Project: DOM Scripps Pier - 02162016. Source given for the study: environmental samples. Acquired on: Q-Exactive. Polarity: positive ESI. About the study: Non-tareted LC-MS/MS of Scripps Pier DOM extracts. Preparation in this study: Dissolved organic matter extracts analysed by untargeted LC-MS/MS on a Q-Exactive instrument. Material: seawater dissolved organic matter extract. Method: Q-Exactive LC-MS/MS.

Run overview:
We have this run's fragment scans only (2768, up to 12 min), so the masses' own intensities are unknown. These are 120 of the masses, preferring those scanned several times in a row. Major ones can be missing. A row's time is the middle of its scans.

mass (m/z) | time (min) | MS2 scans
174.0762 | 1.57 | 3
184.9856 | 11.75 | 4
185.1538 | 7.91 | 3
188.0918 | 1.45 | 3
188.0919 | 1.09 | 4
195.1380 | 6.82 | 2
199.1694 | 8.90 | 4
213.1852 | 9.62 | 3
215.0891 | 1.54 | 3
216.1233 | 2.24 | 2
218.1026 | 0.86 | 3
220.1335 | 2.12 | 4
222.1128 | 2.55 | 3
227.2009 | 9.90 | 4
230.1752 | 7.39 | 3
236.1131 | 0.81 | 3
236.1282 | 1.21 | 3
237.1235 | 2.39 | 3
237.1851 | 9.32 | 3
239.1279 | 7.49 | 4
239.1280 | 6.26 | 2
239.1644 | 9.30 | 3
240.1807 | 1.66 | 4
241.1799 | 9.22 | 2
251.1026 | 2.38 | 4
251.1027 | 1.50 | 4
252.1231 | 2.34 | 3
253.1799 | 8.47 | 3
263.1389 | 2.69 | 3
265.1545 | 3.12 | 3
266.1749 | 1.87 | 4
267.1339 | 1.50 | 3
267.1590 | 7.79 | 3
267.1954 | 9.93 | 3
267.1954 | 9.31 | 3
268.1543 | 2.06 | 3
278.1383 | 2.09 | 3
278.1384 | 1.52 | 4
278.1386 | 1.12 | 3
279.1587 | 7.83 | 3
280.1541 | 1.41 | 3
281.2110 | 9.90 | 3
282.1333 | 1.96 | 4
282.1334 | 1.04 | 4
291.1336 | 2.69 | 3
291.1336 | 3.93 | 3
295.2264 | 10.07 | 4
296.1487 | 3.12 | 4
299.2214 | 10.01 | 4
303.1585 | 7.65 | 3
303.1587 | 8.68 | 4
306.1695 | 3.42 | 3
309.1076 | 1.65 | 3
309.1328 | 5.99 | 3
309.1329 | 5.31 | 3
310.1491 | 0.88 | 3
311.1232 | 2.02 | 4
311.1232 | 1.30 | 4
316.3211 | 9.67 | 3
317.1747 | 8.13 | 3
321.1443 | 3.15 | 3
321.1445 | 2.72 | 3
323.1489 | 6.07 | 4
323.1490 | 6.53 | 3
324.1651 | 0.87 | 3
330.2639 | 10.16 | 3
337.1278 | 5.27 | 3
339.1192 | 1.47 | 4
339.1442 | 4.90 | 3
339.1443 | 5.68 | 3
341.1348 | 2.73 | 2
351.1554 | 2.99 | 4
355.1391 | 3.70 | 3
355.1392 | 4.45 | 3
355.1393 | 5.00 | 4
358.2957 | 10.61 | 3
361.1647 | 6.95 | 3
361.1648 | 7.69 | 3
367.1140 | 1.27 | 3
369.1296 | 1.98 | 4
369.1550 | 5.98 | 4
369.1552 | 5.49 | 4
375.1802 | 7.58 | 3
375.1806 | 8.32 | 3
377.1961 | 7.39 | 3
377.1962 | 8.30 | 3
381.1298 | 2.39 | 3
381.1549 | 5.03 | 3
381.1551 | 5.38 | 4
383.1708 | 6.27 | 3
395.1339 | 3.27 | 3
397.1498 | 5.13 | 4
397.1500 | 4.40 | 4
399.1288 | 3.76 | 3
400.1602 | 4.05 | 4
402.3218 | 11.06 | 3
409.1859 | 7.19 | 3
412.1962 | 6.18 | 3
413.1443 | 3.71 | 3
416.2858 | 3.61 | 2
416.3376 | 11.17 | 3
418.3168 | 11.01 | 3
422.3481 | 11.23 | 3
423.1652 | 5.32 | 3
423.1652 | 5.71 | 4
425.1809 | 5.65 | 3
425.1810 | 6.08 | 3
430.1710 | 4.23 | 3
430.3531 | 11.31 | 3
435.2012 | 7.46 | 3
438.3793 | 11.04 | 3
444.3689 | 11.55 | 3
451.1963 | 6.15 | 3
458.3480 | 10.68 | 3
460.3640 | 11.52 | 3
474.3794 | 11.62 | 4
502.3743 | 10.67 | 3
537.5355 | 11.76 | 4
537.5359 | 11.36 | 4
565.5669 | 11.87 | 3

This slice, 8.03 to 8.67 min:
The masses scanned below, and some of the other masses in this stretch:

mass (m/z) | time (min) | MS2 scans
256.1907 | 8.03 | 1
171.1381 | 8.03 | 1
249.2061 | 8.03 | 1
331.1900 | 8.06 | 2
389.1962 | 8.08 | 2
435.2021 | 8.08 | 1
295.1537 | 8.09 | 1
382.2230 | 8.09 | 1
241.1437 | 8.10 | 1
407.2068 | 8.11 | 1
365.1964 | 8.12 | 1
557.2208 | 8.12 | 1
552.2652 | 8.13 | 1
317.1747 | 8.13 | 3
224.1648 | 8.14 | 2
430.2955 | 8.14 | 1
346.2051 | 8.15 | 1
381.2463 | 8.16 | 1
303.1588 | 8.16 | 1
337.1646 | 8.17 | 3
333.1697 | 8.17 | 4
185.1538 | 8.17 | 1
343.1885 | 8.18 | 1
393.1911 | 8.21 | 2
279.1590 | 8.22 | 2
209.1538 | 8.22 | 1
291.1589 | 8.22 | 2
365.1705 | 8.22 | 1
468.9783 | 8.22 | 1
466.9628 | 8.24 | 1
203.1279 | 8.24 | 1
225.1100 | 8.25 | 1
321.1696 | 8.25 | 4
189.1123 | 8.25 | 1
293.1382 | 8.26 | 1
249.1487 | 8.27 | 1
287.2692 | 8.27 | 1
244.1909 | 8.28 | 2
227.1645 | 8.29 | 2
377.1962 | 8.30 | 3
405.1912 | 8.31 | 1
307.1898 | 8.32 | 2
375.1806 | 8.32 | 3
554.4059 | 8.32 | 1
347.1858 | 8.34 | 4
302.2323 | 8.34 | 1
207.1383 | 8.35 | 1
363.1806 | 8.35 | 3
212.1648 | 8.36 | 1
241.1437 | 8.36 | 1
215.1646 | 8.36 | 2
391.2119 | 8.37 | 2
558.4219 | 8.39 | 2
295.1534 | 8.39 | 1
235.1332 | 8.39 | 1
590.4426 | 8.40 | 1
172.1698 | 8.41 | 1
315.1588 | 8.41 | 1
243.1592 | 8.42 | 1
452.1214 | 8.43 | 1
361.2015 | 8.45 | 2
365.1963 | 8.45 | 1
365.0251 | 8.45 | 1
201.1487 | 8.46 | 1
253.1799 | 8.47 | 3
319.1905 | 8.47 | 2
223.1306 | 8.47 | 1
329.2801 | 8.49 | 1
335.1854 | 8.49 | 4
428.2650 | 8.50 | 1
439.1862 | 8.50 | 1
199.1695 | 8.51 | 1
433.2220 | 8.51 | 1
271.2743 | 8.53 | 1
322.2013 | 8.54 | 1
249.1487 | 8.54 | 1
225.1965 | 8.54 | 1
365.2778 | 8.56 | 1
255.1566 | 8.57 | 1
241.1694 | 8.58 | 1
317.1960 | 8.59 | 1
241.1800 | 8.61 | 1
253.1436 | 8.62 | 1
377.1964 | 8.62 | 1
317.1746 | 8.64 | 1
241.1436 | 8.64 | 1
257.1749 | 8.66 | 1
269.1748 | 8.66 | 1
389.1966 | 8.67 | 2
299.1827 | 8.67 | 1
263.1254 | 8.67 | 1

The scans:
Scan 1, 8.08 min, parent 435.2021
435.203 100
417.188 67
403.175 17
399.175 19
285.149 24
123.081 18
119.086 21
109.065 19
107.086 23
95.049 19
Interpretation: C23H31O8+; most likely C23H30O8 as [M+H]+. No structure assigned.
Peak formulas, by exact mass: 95.049 = C6H7O+ | 107.086 = C8H11+ | 109.065 = C7H9O+ | 119.086 = C9H11+ | 123.081 = C8H11O+ | 285.149 = C18H21O3+ | 403.175 = C22H27O7+ (CH4O lost) | 435.203 = C23H31O8+ precursor

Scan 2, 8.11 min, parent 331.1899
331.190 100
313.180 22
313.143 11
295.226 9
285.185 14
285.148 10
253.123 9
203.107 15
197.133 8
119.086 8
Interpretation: Ion formula C20H27O4+; adduct and structure open.
Peak formulas, by exact mass: 119.086 = C9H11+ | 197.133 = C15H17+ | 203.107 = C13H15O2+ | 253.123 = C17H17O2+ | 285.148 = C18H21O3+ (C2H6O lost) | 285.185 = C19H25O2+ (CH2O2 lost) | 313.180 = C20H25O3+ (H2O lost) | 331.190 = C20H27O4+ precursor

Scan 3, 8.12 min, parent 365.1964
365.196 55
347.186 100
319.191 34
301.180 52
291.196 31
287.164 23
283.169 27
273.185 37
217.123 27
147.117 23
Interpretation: Ion formula C20H29O6+; adduct and structure open. This ion alone may not settle the call.
Peak formulas, by exact mass: 147.117 = C11H15+ | 217.123 = C14H17O2+ | 273.185 = C18H25O2+ (C2H4O4 lost) | 283.169 = C19H23O2+ | 287.164 = C18H23O3+ (C2H6O3 lost) | 291.196 = C18H27O3+ (C2H2O3 lost) | 301.180 = C19H25O3+ (CH2O2 + H2O lost) | 319.191 = C19H27O4+ (CH2O2 lost) | 347.186 = C20H27O5+ (H2O lost) | 365.196 = C20H29O6+ precursor

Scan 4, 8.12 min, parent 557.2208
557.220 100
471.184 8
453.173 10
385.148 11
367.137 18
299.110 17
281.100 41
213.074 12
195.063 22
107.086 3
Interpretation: [M+Na]+ of C24H38O13; best candidate, uncertain: CC(O)CC(=O)OC(C)CC(=O)OC(C)CC(=O)OC(C)CC(=O)OC(C)CC(=O)OC(C)CC(=O)O. Likely class: Carboxylic acids and derivatives.
Peak formulas, by exact mass: 107.086 = C8H11+ | 195.063 = C8H12NaO4+ | 213.074 = C8H14NaO5+ | 281.100 = C12H18NaO6+ | 299.110 = C12H20NaO7+ | 367.137 = C16H24NaO8+ | 385.148 = C16H26NaO9+ | 453.173 = C20H30NaO10+ | 471.184 = C20H32NaO11+ (C4H6O2 lost) | 557.220 = C24H38NaO13+ precursor
Chance of each structure for C24H38O13 [M+Na]+: CC(O)CC(=O)OC(C)CC(=O)OC(C)CC(=O)OC(C)CC(=O)OC(C)CC(=O)OC(C)CC(=O)O (53%) | something else (47%)

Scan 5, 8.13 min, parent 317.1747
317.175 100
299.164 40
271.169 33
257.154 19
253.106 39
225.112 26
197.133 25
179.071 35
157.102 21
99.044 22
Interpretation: Ion formula C19H25O4+; adduct and structure open.
Peak formulas, by exact mass: 99.044 = C5H7O2+ | 157.102 = C12H13+ | 179.071 = C10H11O3+ | 197.133 = C15H17+ | 225.112 = C12H17O4+ (C7H8 lost) | 257.154 = C17H21O2+ (C2H4O2 lost) | 271.169 = C18H23O2+ (CH2O2 lost) | 299.164 = C19H23O3+ (H2O lost) | 317.175 = C19H25O4+ precursor

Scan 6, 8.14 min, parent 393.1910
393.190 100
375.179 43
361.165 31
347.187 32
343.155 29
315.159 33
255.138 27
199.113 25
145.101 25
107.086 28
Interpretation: C21H29O7+; most likely C21H28O7 as [M+H]+. No structure assigned.
Peak formulas, by exact mass: 107.086 = C8H11+ | 145.101 = C11H13+ | 199.113 = C14H15O+ | 255.138 = C17H19O2+ | 315.159 = C19H23O4+ (C2H6O3 lost) | 343.155 = C20H23O5+ | 347.187 = C20H27O5+ (CH2O2 lost) | 361.165 = C20H25O6+ (CH4O lost) | 393.190 = C21H29O7+ precursor

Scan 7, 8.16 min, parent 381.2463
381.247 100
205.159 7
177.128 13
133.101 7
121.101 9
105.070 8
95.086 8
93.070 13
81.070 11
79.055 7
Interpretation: Candidate ion formulas, none certain: C22H37O3S+, score 0.53. Assuming C22H37O3S+: fragment formulas: 205.159 C14H21O+, 177.128 C12H17O+, 133.101 C10H13+, 121.101 C9H13+, 105.070 C8H9+, 95.086 C7H11+, 93.070 C7H9+, 81.070 C6H9+, 79.055 C6H7+.

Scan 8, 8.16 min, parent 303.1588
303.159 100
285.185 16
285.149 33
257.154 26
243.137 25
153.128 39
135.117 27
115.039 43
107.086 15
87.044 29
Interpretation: Ion formula C18H23O4+; adduct and structure open.
Peak formulas, by exact mass: 87.044 = C4H7O2+ | 107.086 = C8H11+ | 115.039 = C5H7O3+ | 135.117 = C10H15+ | 153.128 = C10H17O+ | 243.137 = C16H19O2+ (C2H4O2 lost) | 257.154 = C17H21O2+ (CH2O2 lost) | 285.149 = C18H21O3+ (H2O lost) | 303.159 = C18H23O4+ precursor

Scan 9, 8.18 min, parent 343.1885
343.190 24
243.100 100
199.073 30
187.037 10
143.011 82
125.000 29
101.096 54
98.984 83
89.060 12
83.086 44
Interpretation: [M+H]+ of C14H31O7P; best candidate, uncertain: bis(2-butoxyethyl) 2-hydroxyethyl phosphate, CCCCOCCOP(=O)(OCCO)OCCOCCCC.
Peak formulas, by exact mass: 83.086 = C6H11+ | 89.060 = C4H9O2+ | 98.984 = H4O4P+ | 101.096 = C6H13O+ | 125.000 = C2H6O4P+ | 143.011 = C2H8O5P+ | 187.037 = C4H12O6P+ | 199.073 = C6H16O5P+ | 243.100 = C8H20O6P+ | 343.190 = C14H32O7P+ precursor
Chance of each structure for C14H31O7P [M+H]+: bis(2-butoxyethyl) 2-hydroxyethyl phosphate, CCCCOCCOP(=O)(OCCO)OCCOCCCC (63%) | CCCCOCCOCCOP(=O)(O)OCCOCCCC (in silico) (5%) | something else (32%)

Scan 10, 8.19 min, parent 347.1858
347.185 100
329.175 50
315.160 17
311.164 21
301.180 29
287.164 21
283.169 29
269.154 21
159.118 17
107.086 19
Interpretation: Ion formula C20H27O5+; adduct and structure open.
Peak formulas, by exact mass: 107.086 = C8H11+ | 159.118 = C12H15+ | 269.154 = C18H21O2+ (C2H6O3 lost) | 283.169 = C19H23O2+ (CH2O2 + H2O lost) | 287.164 = C18H23O3+ (C2H4O2 lost) | 301.180 = C19H25O3+ (CH2O2 lost) | 311.164 = C20H23O3+ (2 H2O lost) | 315.160 = C19H23O4+ (CH4O lost) | 329.175 = C20H25O4+ (H2O lost) | 347.185 = C20H27O5+ precursor

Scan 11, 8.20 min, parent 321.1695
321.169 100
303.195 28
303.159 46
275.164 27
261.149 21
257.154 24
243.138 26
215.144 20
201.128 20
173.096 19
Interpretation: C18H25O5+; most likely C18H24O5 as [M+H]+. No structure assigned.
Peak formulas, by exact mass: 173.096 = C12H13O+ | 201.128 = C14H17O+ | 215.144 = C15H19O+ | 243.138 = C16H19O2+ (C2H6O3 lost) | 257.154 = C17H21O2+ (CH2O2 + H2O lost) | 261.149 = C16H21O3+ (C2H4O2 lost) | 275.164 = C17H23O3+ (CH2O2 lost) | 303.159 = C18H23O4+ (H2O lost) | 321.169 = C18H25O5+ precursor

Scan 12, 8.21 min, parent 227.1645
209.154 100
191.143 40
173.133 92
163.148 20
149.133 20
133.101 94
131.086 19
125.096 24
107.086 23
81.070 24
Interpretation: Ion formula C13H23O3+; adduct and structure open.
Peak formulas, by exact mass: 81.070 = C6H9+ | 107.086 = C8H11+ | 125.096 = C8H13O+ | 131.086 = C10H11+ | 133.101 = C10H13+ | 149.133 = C11H17+ (C2H6O3 lost) | 163.148 = C12H19+ (CH2O2 + H2O lost) | 173.133 = C13H17+ (3 H2O lost) | 191.143 = C13H19O+ (2 H2O lost) | 209.154 = C13H21O2+ (H2O lost)

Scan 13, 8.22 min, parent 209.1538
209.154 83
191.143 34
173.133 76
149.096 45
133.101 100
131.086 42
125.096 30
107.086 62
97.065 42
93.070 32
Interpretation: Ion formula C13H21O2+; adduct and structure open. May be an in-source fragment.
Peak formulas, by exact mass: 93.070 = C7H9+ | 97.065 = C6H9O+ | 107.086 = C8H11+ | 125.096 = C8H13O+ (C5H8O lost) | 131.086 = C10H11+ | 133.101 = C10H13+ (C3H8O2 lost) | 149.096 = C10H13O+ (C3H8O lost) | 173.133 = C13H17+ (2 H2O lost) | 191.143 = C13H19O+ (H2O lost) | 209.154 = C13H21O2+ precursor

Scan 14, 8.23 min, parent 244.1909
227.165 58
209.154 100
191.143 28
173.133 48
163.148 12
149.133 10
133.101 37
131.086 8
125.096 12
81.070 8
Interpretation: Ion formula C13H26NO3+; adduct and structure open.
Peak formulas, by exact mass: 81.070 = C6H9+ | 125.096 = C8H13O+ | 131.086 = C10H11+ | 133.101 = C10H13+ | 149.133 = C11H17+ | 163.148 = C12H19+ | 173.133 = C13H17+ | 191.143 = C13H19O+ (2 H2O + NH3 lost) | 209.154 = C13H21O2+ (H2O + NH3 lost) | 227.165 = C13H23O3+ (NH3 lost)

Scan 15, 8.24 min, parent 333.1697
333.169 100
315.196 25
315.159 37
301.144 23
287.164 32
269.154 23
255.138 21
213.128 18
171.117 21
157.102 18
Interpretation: Ion formula C19H25O5+; adduct and structure open.
Peak formulas, by exact mass: 157.102 = C12H13+ | 171.117 = C13H15+ | 213.128 = C15H17O+ | 255.138 = C17H19O2+ (C2H6O3 lost) | 269.154 = C18H21O2+ (CH2O2 + H2O lost) | 287.164 = C18H23O3+ (CH2O2 lost) | 301.144 = C18H21O4+ (CH4O lost) | 315.159 = C19H23O4+ (H2O lost) | 333.169 = C19H25O5+ precursor

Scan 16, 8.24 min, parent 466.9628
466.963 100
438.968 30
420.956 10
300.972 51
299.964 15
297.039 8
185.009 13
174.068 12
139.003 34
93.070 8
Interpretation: Neutral losses: CO to 438.968, CH2O2 to 420.956. Small ions: 93.070 C7H9+.

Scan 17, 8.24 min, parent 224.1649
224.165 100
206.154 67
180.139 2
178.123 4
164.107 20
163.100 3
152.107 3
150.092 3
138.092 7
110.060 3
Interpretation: C13H22NO2+; most likely C13H21NO2 as [M+H]+. No structure assigned.
Peak formulas, by exact mass: 138.092 = C8H12NO+ (C5H10O lost) | 150.092 = C9H12NO+ (C4H10O lost) | 152.107 = C9H14NO+ (C4H8O lost) | 164.107 = C10H14NO+ (C3H8O lost) | 178.123 = C11H16NO+ (C2H6O lost) | 206.154 = C13H20NO+ (H2O lost) | 224.165 = C13H22NO2+ precursor

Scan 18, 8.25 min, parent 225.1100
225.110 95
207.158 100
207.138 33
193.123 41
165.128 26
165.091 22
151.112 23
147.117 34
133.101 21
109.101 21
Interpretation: Best ion formula, uncertain: C10H18NaO4+.

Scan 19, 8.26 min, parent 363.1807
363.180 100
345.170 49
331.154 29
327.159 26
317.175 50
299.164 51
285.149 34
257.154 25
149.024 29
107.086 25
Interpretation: C20H27O6+; most likely C20H26O6 as [M+H]+. No structure assigned.
Peak formulas, by exact mass: 107.086 = C8H11+ | 149.024 = C8H5O3+ | 257.154 = C17H21O2+ | 285.149 = C18H21O3+ (C2H6O3 lost) | 299.164 = C19H23O3+ (CH2O2 + H2O lost) | 317.175 = C19H25O4+ (CH2O2 lost) | 327.159 = C20H23O4+ (2 H2O lost) | 331.154 = C19H23O5+ (CH4O lost) | 345.170 = C20H25O5+ (H2O lost) | 363.180 = C20H27O6+ precursor

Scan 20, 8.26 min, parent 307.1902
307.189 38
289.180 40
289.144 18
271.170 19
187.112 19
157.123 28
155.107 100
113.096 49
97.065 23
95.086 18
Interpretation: Ion formula C18H27O4+; adduct and structure open.
Peak formulas, by exact mass: 95.086 = C7H11+ | 97.065 = C6H9O+ | 113.096 = C7H13O+ | 155.107 = C9H15O2+ | 157.123 = C9H17O2+ | 187.112 = C13H15O+ | 271.170 = C18H23O2+ (2 H2O lost) | 289.180 = C18H25O3+ (H2O lost) | 307.189 = C18H27O4+ precursor

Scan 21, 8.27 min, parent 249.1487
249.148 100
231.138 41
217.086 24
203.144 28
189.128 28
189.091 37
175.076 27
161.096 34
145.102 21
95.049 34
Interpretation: C15H21O3+; most likely C15H20O3 as [M+H]+. No structure assigned.
Peak formulas, by exact mass: 95.049 = C6H7O+ | 145.102 = C11H13+ | 161.096 = C11H13O+ (C4H8O2 lost) | 175.076 = C11H11O2+ (C4H10O lost) | 189.091 = C12H13O2+ (C3H8O lost) | 189.128 = C13H17O+ (C2H4O2 lost) | 203.144 = C14H19O+ (CH2O2 lost) | 231.138 = C15H19O2+ (H2O lost) | 249.148 = C15H21O3+ precursor

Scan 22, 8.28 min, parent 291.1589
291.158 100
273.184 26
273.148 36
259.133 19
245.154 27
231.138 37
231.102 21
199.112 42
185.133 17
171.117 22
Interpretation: Ion formula C17H23O4+; adduct and structure open.
Peak formulas, by exact mass: 171.117 = C13H15+ | 185.133 = C14H17+ | 199.112 = C14H15O+ (C3H8O3 lost) | 231.102 = C14H15O3+ (C3H8O lost) | 231.138 = C15H19O2+ (C2H4O2 lost) | 245.154 = C16H21O2+ (CH2O2 lost) | 259.133 = C16H19O3+ (CH4O lost) | 273.148 = C17H21O3+ (H2O lost) | 291.158 = C17H23O4+ precursor

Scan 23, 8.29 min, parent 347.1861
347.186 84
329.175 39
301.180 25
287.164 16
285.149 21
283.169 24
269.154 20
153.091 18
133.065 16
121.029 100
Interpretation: Ion formula C20H27O5+; adduct and structure open.
Peak formulas, by exact mass: 121.029 = C7H5O2+ | 133.065 = C9H9O+ | 153.091 = C9H13O2+ | 269.154 = C18H21O2+ (C2H6O3 lost) | 283.169 = C19H23O2+ (CH2O2 + H2O lost) | 285.149 = C18H21O3+ (C2H6O2 lost) | 287.164 = C18H23O3+ (C2H4O2 lost) | 301.180 = C19H25O3+ (CH2O2 lost) | 329.175 = C20H25O4+ (H2O lost) | 347.186 = C20H27O5+ precursor

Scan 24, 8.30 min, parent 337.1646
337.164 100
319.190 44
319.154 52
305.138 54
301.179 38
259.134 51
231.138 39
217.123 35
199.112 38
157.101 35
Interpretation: C18H25O6+; most likely C18H24O6 as [M+H]+. No structure assigned.
Peak formulas, by exact mass: 157.101 = C12H13+ | 199.112 = C14H15O+ | 217.123 = C14H17O2+ | 231.138 = C15H19O2+ | 259.134 = C16H19O3+ (C2H6O3 lost) | 305.138 = C17H21O5+ (CH4O lost) | 319.154 = C18H23O5+ (H2O lost) | 337.164 = C18H25O6+ precursor
Chance of each structure for C18H24O6 [M+H]+: COC(=O)C12CC3(C)CC(C=C(C)C(=O)O)(CC(C(=O)O)(C3)C1)C2 (10%) | COC1OC(=O)C=C2C3(C)CCCC(C)(C(C)=O)C3C(O)C3OC213 (5%) | COC(=O)C=C1C2(C)CCCC3(C)C(=O)OC(C32)C2OC12C(C)O (in silico) (4%) | COC(=O)C1C2C(=O)OC34CC(C)CCC23C(C)(C)C1(C)C(=O)O4 (3%) | something else (78%)

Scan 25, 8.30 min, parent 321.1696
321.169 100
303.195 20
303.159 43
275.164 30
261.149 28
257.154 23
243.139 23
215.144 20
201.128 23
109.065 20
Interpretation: C18H25O5+; most likely C18H24O5 as [M+H]+. No structure assigned.
Peak formulas, by exact mass: 109.065 = C7H9O+ | 201.128 = C14H17O+ | 215.144 = C15H19O+ | 243.139 = C16H19O2+ (C2H6O3 lost) | 257.154 = C17H21O2+ (CH2O2 + H2O lost) | 261.149 = C16H21O3+ (C2H4O2 lost) | 275.164 = C17H23O3+ (CH2O2 lost) | 303.159 = C18H23O4+ (H2O lost) | 321.169 = C18H25O5+ precursor

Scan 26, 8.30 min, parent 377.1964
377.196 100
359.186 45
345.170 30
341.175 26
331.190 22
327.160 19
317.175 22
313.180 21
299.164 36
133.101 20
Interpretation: Ion formula C21H29O6+; adduct and structure open.
Peak formulas, by exact mass: 133.101 = C10H13+ | 299.164 = C19H23O3+ (C2H6O3 lost) | 313.180 = C20H25O3+ (CH2O2 + H2O lost) | 317.175 = C19H25O4+ (C2H4O2 lost) | 327.160 = C20H23O4+ | 331.190 = C20H27O4+ (CH2O2 lost) | 341.175 = C21H25O4+ (2 H2O lost) | 345.170 = C20H25O5+ (CH4O lost) | 359.186 = C21H27O5+ (H2O lost) | 377.196 = C21H29O6+ precursor

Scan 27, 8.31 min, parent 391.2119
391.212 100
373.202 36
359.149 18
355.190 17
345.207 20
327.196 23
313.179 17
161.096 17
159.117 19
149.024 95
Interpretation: Ion formula C22H31O6+; adduct and structure open.
Peak formulas, by exact mass: 149.024 = C8H5O3+ | 159.117 = C12H15+ | 161.096 = C11H13O+ | 313.179 = C20H25O3+ (C2H6O3 lost) | 327.196 = C21H27O3+ (CH2O2 + H2O lost) | 345.207 = C21H29O4+ (CH2O2 lost) | 355.190 = C22H27O4+ (2 H2O lost) | 373.202 = C22H29O5+ (H2O lost) | 391.212 = C22H31O6+ precursor

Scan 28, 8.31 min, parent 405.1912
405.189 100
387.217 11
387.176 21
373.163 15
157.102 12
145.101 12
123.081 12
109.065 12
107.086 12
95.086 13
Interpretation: Ion formula C22H29O7+; adduct and structure open.
Peak formulas, by exact mass: 95.086 = C7H11+ | 107.086 = C8H11+ | 109.065 = C7H9O+ | 123.081 = C8H11O+ | 145.101 = C11H13+ | 157.102 = C12H13+ | 405.189 = C22H29O7+ precursor

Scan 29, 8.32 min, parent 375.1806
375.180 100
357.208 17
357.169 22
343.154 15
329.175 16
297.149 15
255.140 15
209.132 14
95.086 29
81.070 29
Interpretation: Ion formula C21H27O6+; adduct and structure open.
Peak formulas, by exact mass: 81.070 = C6H9+ | 95.086 = C7H11+ | 209.132 = C16H17+ | 297.149 = C19H21O3+ (C2H6O3 lost) | 329.175 = C20H25O4+ (CH2O2 lost) | 343.154 = C20H23O5+ (CH4O lost) | 357.169 = C21H25O5+ (H2O lost) | 375.180 = C21H27O6+ precursor

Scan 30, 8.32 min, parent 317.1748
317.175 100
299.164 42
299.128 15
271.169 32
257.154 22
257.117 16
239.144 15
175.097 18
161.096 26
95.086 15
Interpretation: Ion formula C19H25O4+; adduct and structure open.
Peak formulas, by exact mass: 95.086 = C7H11+ | 161.096 = C11H13O+ | 175.097 = C8H15O4+ | 239.144 = C17H19O+ (C2H6O3 lost) | 257.117 = C16H17O3+ (C3H8O lost) | 257.154 = C17H21O2+ (C2H4O2 lost) | 271.169 = C18H23O2+ (CH2O2 lost) | 299.164 = C19H23O3+ (H2O lost) | 317.175 = C19H25O4+ precursor

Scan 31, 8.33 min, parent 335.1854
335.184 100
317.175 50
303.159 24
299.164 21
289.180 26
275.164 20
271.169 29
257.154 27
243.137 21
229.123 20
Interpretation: Ion formula C19H27O5+; adduct and structure open.
Peak formulas, by exact mass: 229.123 = C15H17O2+ | 243.137 = C16H19O2+ (C3H8O3 lost) | 257.154 = C17H21O2+ (C2H6O3 lost) | 271.169 = C18H23O2+ (CH2O2 + H2O lost) | 275.164 = C17H23O3+ (C2H4O2 lost) | 289.180 = C18H25O3+ (CH2O2 lost) | 299.164 = C19H23O3+ (2 H2O lost) | 303.159 = C18H23O4+ (CH4O lost) | 317.175 = C19H25O4+ (H2O lost) | 335.184 = C19H27O5+ precursor

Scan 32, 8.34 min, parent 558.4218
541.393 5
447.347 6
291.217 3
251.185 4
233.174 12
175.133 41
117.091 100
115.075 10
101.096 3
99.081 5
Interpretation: [M+NH4]+ of C27H56O10; best candidate, uncertain: PPG (9), CC(O)COC(C)COC(C)COC(C)COC(C)COC(C)COC(C)COC(C)COC(C)CO. Likely class: Organooxygen compounds.
Peak formulas, by exact mass: 99.081 = C6H11O+ | 115.075 = C6H11O2+ | 117.091 = C6H13O2+ | 175.133 = C9H19O3+ | 233.174 = C12H25O4+
Chance of each structure for C27H56O10 [M+NH4]+: PPG (9), CC(O)COC(C)COC(C)COC(C)COC(C)COC(C)COC(C)COC(C)COC(C)CO (66%) | something else (34%)

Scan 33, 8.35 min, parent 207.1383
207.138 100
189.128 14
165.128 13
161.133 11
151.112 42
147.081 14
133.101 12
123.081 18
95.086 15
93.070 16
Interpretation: Ion formula C13H19O2+; adduct and structure open.
Peak formulas, by exact mass: 93.070 = C7H9+ | 95.086 = C7H11+ | 123.081 = C8H11O+ (C5H8O lost) | 133.101 = C10H13+ (C3H6O2 lost) | 147.081 = C10H11O+ (C3H8O lost) | 151.112 = C10H15O+ (C3H4O lost) | 161.133 = C12H17+ (CH2O2 lost) | 165.128 = C11H17O+ (C2H2O lost) | 189.128 = C13H17O+ (H2O lost) | 207.138 = C13H19O2+ precursor

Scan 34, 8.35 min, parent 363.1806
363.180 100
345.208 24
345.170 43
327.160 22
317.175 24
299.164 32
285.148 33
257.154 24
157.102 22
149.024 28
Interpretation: C20H27O6+; most likely C20H26O6 as [M+H]+. No structure assigned.
Peak formulas, by exact mass: 149.024 = C8H5O3+ | 157.102 = C12H13+ | 257.154 = C17H21O2+ | 285.148 = C18H21O3+ (C2H6O3 lost) | 299.164 = C19H23O3+ (CH2O2 + H2O lost) | 317.175 = C19H25O4+ (CH2O2 lost) | 327.160 = C20H23O4+ (2 H2O lost) | 345.170 = C20H25O5+ (H2O lost) | 363.180 = C20H27O6+ precursor

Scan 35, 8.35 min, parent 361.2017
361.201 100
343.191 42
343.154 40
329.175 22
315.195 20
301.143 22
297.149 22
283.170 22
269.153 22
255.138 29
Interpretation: Ion formula C21H29O5+; adduct and structure open.
Peak formulas, by exact mass: 255.138 = C17H19O2+ | 269.153 = C18H21O2+ (C3H8O3 lost) | 283.170 = C19H23O2+ (C2H6O3 lost) | 297.149 = C19H21O3+ | 315.195 = C20H27O3+ (CH2O2 lost) | 329.175 = C20H25O4+ (CH4O lost) | 343.191 = C21H27O4+ (H2O lost) | 361.201 = C21H29O5+ precursor

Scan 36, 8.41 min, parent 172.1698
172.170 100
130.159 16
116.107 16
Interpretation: C10H22NO+; most likely C10H21NO as [M+H]+. No structure assigned. Likely class: Carboxylic acids and derivatives.
Peak formulas, by exact mass: 116.107 = C6H14NO+ (C4H8 lost) | 130.159 = C8H20N+ (C2H2O lost) | 172.170 = C10H22NO+ precursor
Chance of each structure for C10H21NO [M+H]+: N,N-Dibutylacetamide, CCCCN(CCCC)C(C)=O (39%) | something else (61%)

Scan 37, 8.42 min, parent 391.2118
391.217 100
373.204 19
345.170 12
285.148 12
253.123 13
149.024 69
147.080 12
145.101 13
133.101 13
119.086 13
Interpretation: Neutral losses: C2H6O to 345.170. Candidate ion formulas, none certain: C22H31O6+, score 0.90. Assuming C22H31O6+: fragment formulas: 345.170 C20H25O5+, 285.148 C18H21O3+, 149.024 C8H5O3+, 147.080 C10H11O+, 145.101 C11H13+, 133.101 C10H13+, 119.086 C9H11+.

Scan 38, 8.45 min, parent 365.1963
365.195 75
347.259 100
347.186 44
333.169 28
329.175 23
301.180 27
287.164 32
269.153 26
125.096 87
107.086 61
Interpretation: C20H29O6+; most likely C20H28O6 as [M+H]+. No structure assigned.
Peak formulas, by exact mass: 107.086 = C8H11+ | 125.096 = C8H13O+ | 269.153 = C18H21O2+ | 287.164 = C18H23O3+ (C2H6O3 lost) | 301.180 = C19H25O3+ (CH2O2 + H2O lost) | 329.175 = C20H25O4+ (2 H2O lost) | 333.169 = C19H25O5+ (CH4O lost) | 347.186 = C20H27O5+ (H2O lost) | 365.195 = C20H29O6+ precursor

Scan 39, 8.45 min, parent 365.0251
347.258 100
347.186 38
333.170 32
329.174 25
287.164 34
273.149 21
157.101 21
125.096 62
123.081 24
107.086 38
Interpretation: Small ions: 157.101 C12H13+, 125.096 C8H13O+, 123.081 C8H11O+, 107.086 C8H11+.

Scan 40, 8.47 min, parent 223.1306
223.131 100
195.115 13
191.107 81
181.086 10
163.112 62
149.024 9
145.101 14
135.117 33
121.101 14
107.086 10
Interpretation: C11H20NaO3+; most likely C11H20O3 as [M+Na]+. No structure assigned. This ion alone may not settle the call.
Peak formulas, by exact mass: 107.086 = C8H11+ | 121.101 = C9H13+ | 135.117 = C10H15+ | 145.101 = C11H13+ | 163.112 = C11H15O+ | 223.131 = C11H20NaO3+ precursor

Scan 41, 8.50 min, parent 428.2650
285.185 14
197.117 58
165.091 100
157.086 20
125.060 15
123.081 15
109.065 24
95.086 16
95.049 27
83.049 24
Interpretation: C22H38NO7+; most likely C22H37NO7 as [M+H]+. No structure assigned.
Peak formulas, by exact mass: 83.049 = C5H7O+ | 95.049 = C6H7O+ | 95.086 = C7H11+ | 109.065 = C7H9O+ | 123.081 = C8H11O+ | 125.060 = C7H9O2+ | 157.086 = C8H13O3+ | 165.091 = C10H13O2+ | 197.117 = C11H17O3+ | 285.185 = C19H25O2+

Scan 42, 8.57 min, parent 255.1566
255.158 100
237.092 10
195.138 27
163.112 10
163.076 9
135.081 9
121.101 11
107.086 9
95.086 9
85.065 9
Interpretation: Best ion formula, uncertain: C12H24NaO4+.
Peak formulas, by exact mass: 85.065 = C5H9O+ | 95.086 = C7H11+ | 107.086 = C8H11+ | 121.101 = C9H13+ | 135.081 = C9H11O+ | 163.112 = C11H15O+ | 195.138 = C12H19O2+ | 255.158 = C12H24NaO4+ precursor

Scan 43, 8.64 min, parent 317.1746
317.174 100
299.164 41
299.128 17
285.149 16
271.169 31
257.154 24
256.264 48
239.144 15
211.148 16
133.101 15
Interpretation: C19H25O4+; most likely C19H24O4 as [M+H]+. No structure assigned.
Peak formulas, by exact mass: 133.101 = C10H13+ | 211.148 = C16H19+ | 239.144 = C17H19O+ (C2H6O3 lost) | 257.154 = C17H21O2+ (C2H4O2 lost) | 271.169 = C18H23O2+ (CH2O2 lost) | 285.149 = C18H21O3+ (CH4O lost) | 299.164 = C19H23O3+ (H2O lost) | 317.174 = C19H25O4+ precursor

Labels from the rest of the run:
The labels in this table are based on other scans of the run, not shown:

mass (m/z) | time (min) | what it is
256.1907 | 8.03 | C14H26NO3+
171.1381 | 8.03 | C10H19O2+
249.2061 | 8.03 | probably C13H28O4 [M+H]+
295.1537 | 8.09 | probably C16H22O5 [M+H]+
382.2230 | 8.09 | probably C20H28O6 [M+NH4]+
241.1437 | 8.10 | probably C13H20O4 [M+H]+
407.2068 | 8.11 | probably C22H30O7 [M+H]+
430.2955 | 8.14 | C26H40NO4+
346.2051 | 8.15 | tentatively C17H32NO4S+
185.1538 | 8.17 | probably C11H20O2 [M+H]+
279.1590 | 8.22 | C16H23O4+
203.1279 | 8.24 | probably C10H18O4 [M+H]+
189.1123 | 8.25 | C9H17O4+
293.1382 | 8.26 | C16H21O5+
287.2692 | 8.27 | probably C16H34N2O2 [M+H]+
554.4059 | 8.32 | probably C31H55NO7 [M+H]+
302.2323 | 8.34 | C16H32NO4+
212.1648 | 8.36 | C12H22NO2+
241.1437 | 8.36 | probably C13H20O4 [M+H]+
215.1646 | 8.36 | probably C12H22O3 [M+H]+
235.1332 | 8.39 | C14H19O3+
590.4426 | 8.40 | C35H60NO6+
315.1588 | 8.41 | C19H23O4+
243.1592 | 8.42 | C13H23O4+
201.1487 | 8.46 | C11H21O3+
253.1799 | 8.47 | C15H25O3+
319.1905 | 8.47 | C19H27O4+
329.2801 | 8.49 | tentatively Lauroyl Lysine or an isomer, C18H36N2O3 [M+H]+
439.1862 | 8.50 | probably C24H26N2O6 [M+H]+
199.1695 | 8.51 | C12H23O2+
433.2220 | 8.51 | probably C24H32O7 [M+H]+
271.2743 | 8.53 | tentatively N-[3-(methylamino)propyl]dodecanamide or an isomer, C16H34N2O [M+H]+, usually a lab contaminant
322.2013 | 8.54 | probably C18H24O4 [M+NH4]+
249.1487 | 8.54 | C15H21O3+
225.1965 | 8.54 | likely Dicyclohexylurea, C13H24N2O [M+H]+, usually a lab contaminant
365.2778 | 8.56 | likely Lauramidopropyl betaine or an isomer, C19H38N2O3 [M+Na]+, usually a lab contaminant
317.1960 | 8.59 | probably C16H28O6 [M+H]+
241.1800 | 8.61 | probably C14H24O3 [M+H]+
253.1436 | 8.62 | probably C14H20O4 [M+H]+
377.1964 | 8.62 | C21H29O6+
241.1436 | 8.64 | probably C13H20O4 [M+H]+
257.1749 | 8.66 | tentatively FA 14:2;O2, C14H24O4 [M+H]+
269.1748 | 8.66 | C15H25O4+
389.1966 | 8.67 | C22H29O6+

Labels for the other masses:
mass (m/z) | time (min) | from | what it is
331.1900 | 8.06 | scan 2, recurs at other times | C20H27O4+ (perhaps background, or a peak's tail)
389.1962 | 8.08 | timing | probably [M+H-H2O]+ of the molecule that gives 407.2068 (C22H30O7)
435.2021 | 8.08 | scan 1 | probably C23H30O8 [M+H]+
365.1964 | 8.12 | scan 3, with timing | probably [M+H]+ of the molecule that gives 382.2230 (C20H28O6)
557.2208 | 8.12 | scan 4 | tentatively CC(O)CC(=O)OC(C)CC(=O)OC(C)CC(=O)OC(C)CC(=O)OC(C)CC(=O)OC(C)CC(=O)O, C24H38O13 [M+Na]+, usually a lab contaminant
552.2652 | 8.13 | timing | probably [M+NH4]+ of the molecule that gives 557.2208 (C24H38O13), usually a lab contaminant
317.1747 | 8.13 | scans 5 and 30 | C19H25O4+
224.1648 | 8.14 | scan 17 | probably C13H21NO2 [M+H]+
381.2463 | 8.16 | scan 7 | unlabelled
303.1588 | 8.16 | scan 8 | C18H23O4+
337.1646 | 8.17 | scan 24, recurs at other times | probably C18H24O6 [M+H]+ (perhaps background, or a peak's tail)
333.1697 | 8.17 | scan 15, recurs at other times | C19H25O5+ (perhaps background, or a peak's tail)
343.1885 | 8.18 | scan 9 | tentatively bis(2-butoxyethyl) 2-hydroxyethyl phosphate, C14H31O7P [M+H]+, usually a lab contaminant
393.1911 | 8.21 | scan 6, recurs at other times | probably C21H28O7 [M+H]+ (perhaps background, or a peak's tail)
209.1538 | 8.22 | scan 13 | C13H21O2+
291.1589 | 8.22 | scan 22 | C17H23O4+
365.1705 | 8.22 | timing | probably [M+Na]+ of the molecule that gives 343.1885 (tentatively bis(2-butoxyethyl) 2-hydroxyethyl phosphate), usually a lab contaminant
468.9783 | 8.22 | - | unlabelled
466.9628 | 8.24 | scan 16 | unlabelled
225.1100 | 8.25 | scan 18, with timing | probably [M+Na]+ of the molecule that gives 203.1279 (C10H18O4)
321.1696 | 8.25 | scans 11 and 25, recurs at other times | probably C18H24O5 [M+H]+ (perhaps background, or a peak's tail)
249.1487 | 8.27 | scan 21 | probably C15H20O3 [M+H]+
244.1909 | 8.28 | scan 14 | C13H26NO3+
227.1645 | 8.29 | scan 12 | C13H23O3+
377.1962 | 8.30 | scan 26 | C21H29O6+
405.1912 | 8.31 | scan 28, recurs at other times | C22H29O7+ (perhaps background, or a peak's tail)
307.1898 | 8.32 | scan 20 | C18H27O4+
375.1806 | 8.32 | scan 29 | C21H27O6+
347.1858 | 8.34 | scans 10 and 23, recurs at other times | C20H27O5+ (perhaps background, or a peak's tail)
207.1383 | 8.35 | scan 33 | C13H19O2+
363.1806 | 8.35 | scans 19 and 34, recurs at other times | probably C20H26O6 [M+H]+ (perhaps background, or a peak's tail)
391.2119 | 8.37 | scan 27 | C22H31O6+
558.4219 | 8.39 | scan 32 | tentatively PPG (9), C27H56O10 [M+NH4]+, usually a lab contaminant
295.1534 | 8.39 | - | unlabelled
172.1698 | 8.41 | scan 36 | probably C10H21NO [M+H]+
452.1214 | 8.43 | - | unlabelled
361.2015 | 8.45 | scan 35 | C21H29O5+
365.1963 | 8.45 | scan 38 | probably C20H28O6 [M+H]+
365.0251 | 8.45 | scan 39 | unlabelled
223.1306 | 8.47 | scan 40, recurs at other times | probably C11H20O3 [M+Na]+ (perhaps background, or a peak's tail)
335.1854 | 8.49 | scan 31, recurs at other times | C19H27O5+ (perhaps background, or a peak's tail)
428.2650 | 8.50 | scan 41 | probably C22H37NO7 [M+H]+
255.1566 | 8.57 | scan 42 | tentatively C12H24NaO4+
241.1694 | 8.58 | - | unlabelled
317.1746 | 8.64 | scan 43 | probably C19H24O4 [M+H]+
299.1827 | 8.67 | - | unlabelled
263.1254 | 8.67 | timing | probably [M+Na]+ of the molecule that gives 241.1436 (C13H20O4)

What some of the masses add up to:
- At 8.09 min, 2 masses probably come from one molecule, C20H28O6: 382.2230 [M+NH4]+ and 365.1964 [M+H]+.
- At 8.11 min, 2 masses probably come from one molecule, C22H30O7: 407.2068 [M+H]+ and 389.1962 [M+H-H2O]+.
- At 8.12 min, 2 masses probably come from one molecule, tentatively CC(O)CC(=O)OC(C)CC(=O)OC(C)CC(=O)OC(C)CC(=O)OC(C)CC(=O)OC(C)CC(=O)O (C24H38O13), usually a lab contaminant: 557.2208 [M+Na]+ and 552.2652 [M+NH4]+.
- At 8.18 min, 2 masses probably come from one molecule, tentatively bis(2-butoxyethyl) 2-hydroxyethyl phosphate (C14H31O7P), usually a lab contaminant: 343.1885 [M+H]+ and 365.1705 [M+Na]+.
- At 8.24 min, 2 masses probably come from one molecule, C10H18O4: 203.1279 [M+H]+ and 225.1100 [M+Na]+.
- At 8.64 min, 2 masses probably come from one molecule, C13H20O4: 241.1436 [M+H]+ and 263.1254 [M+Na]+.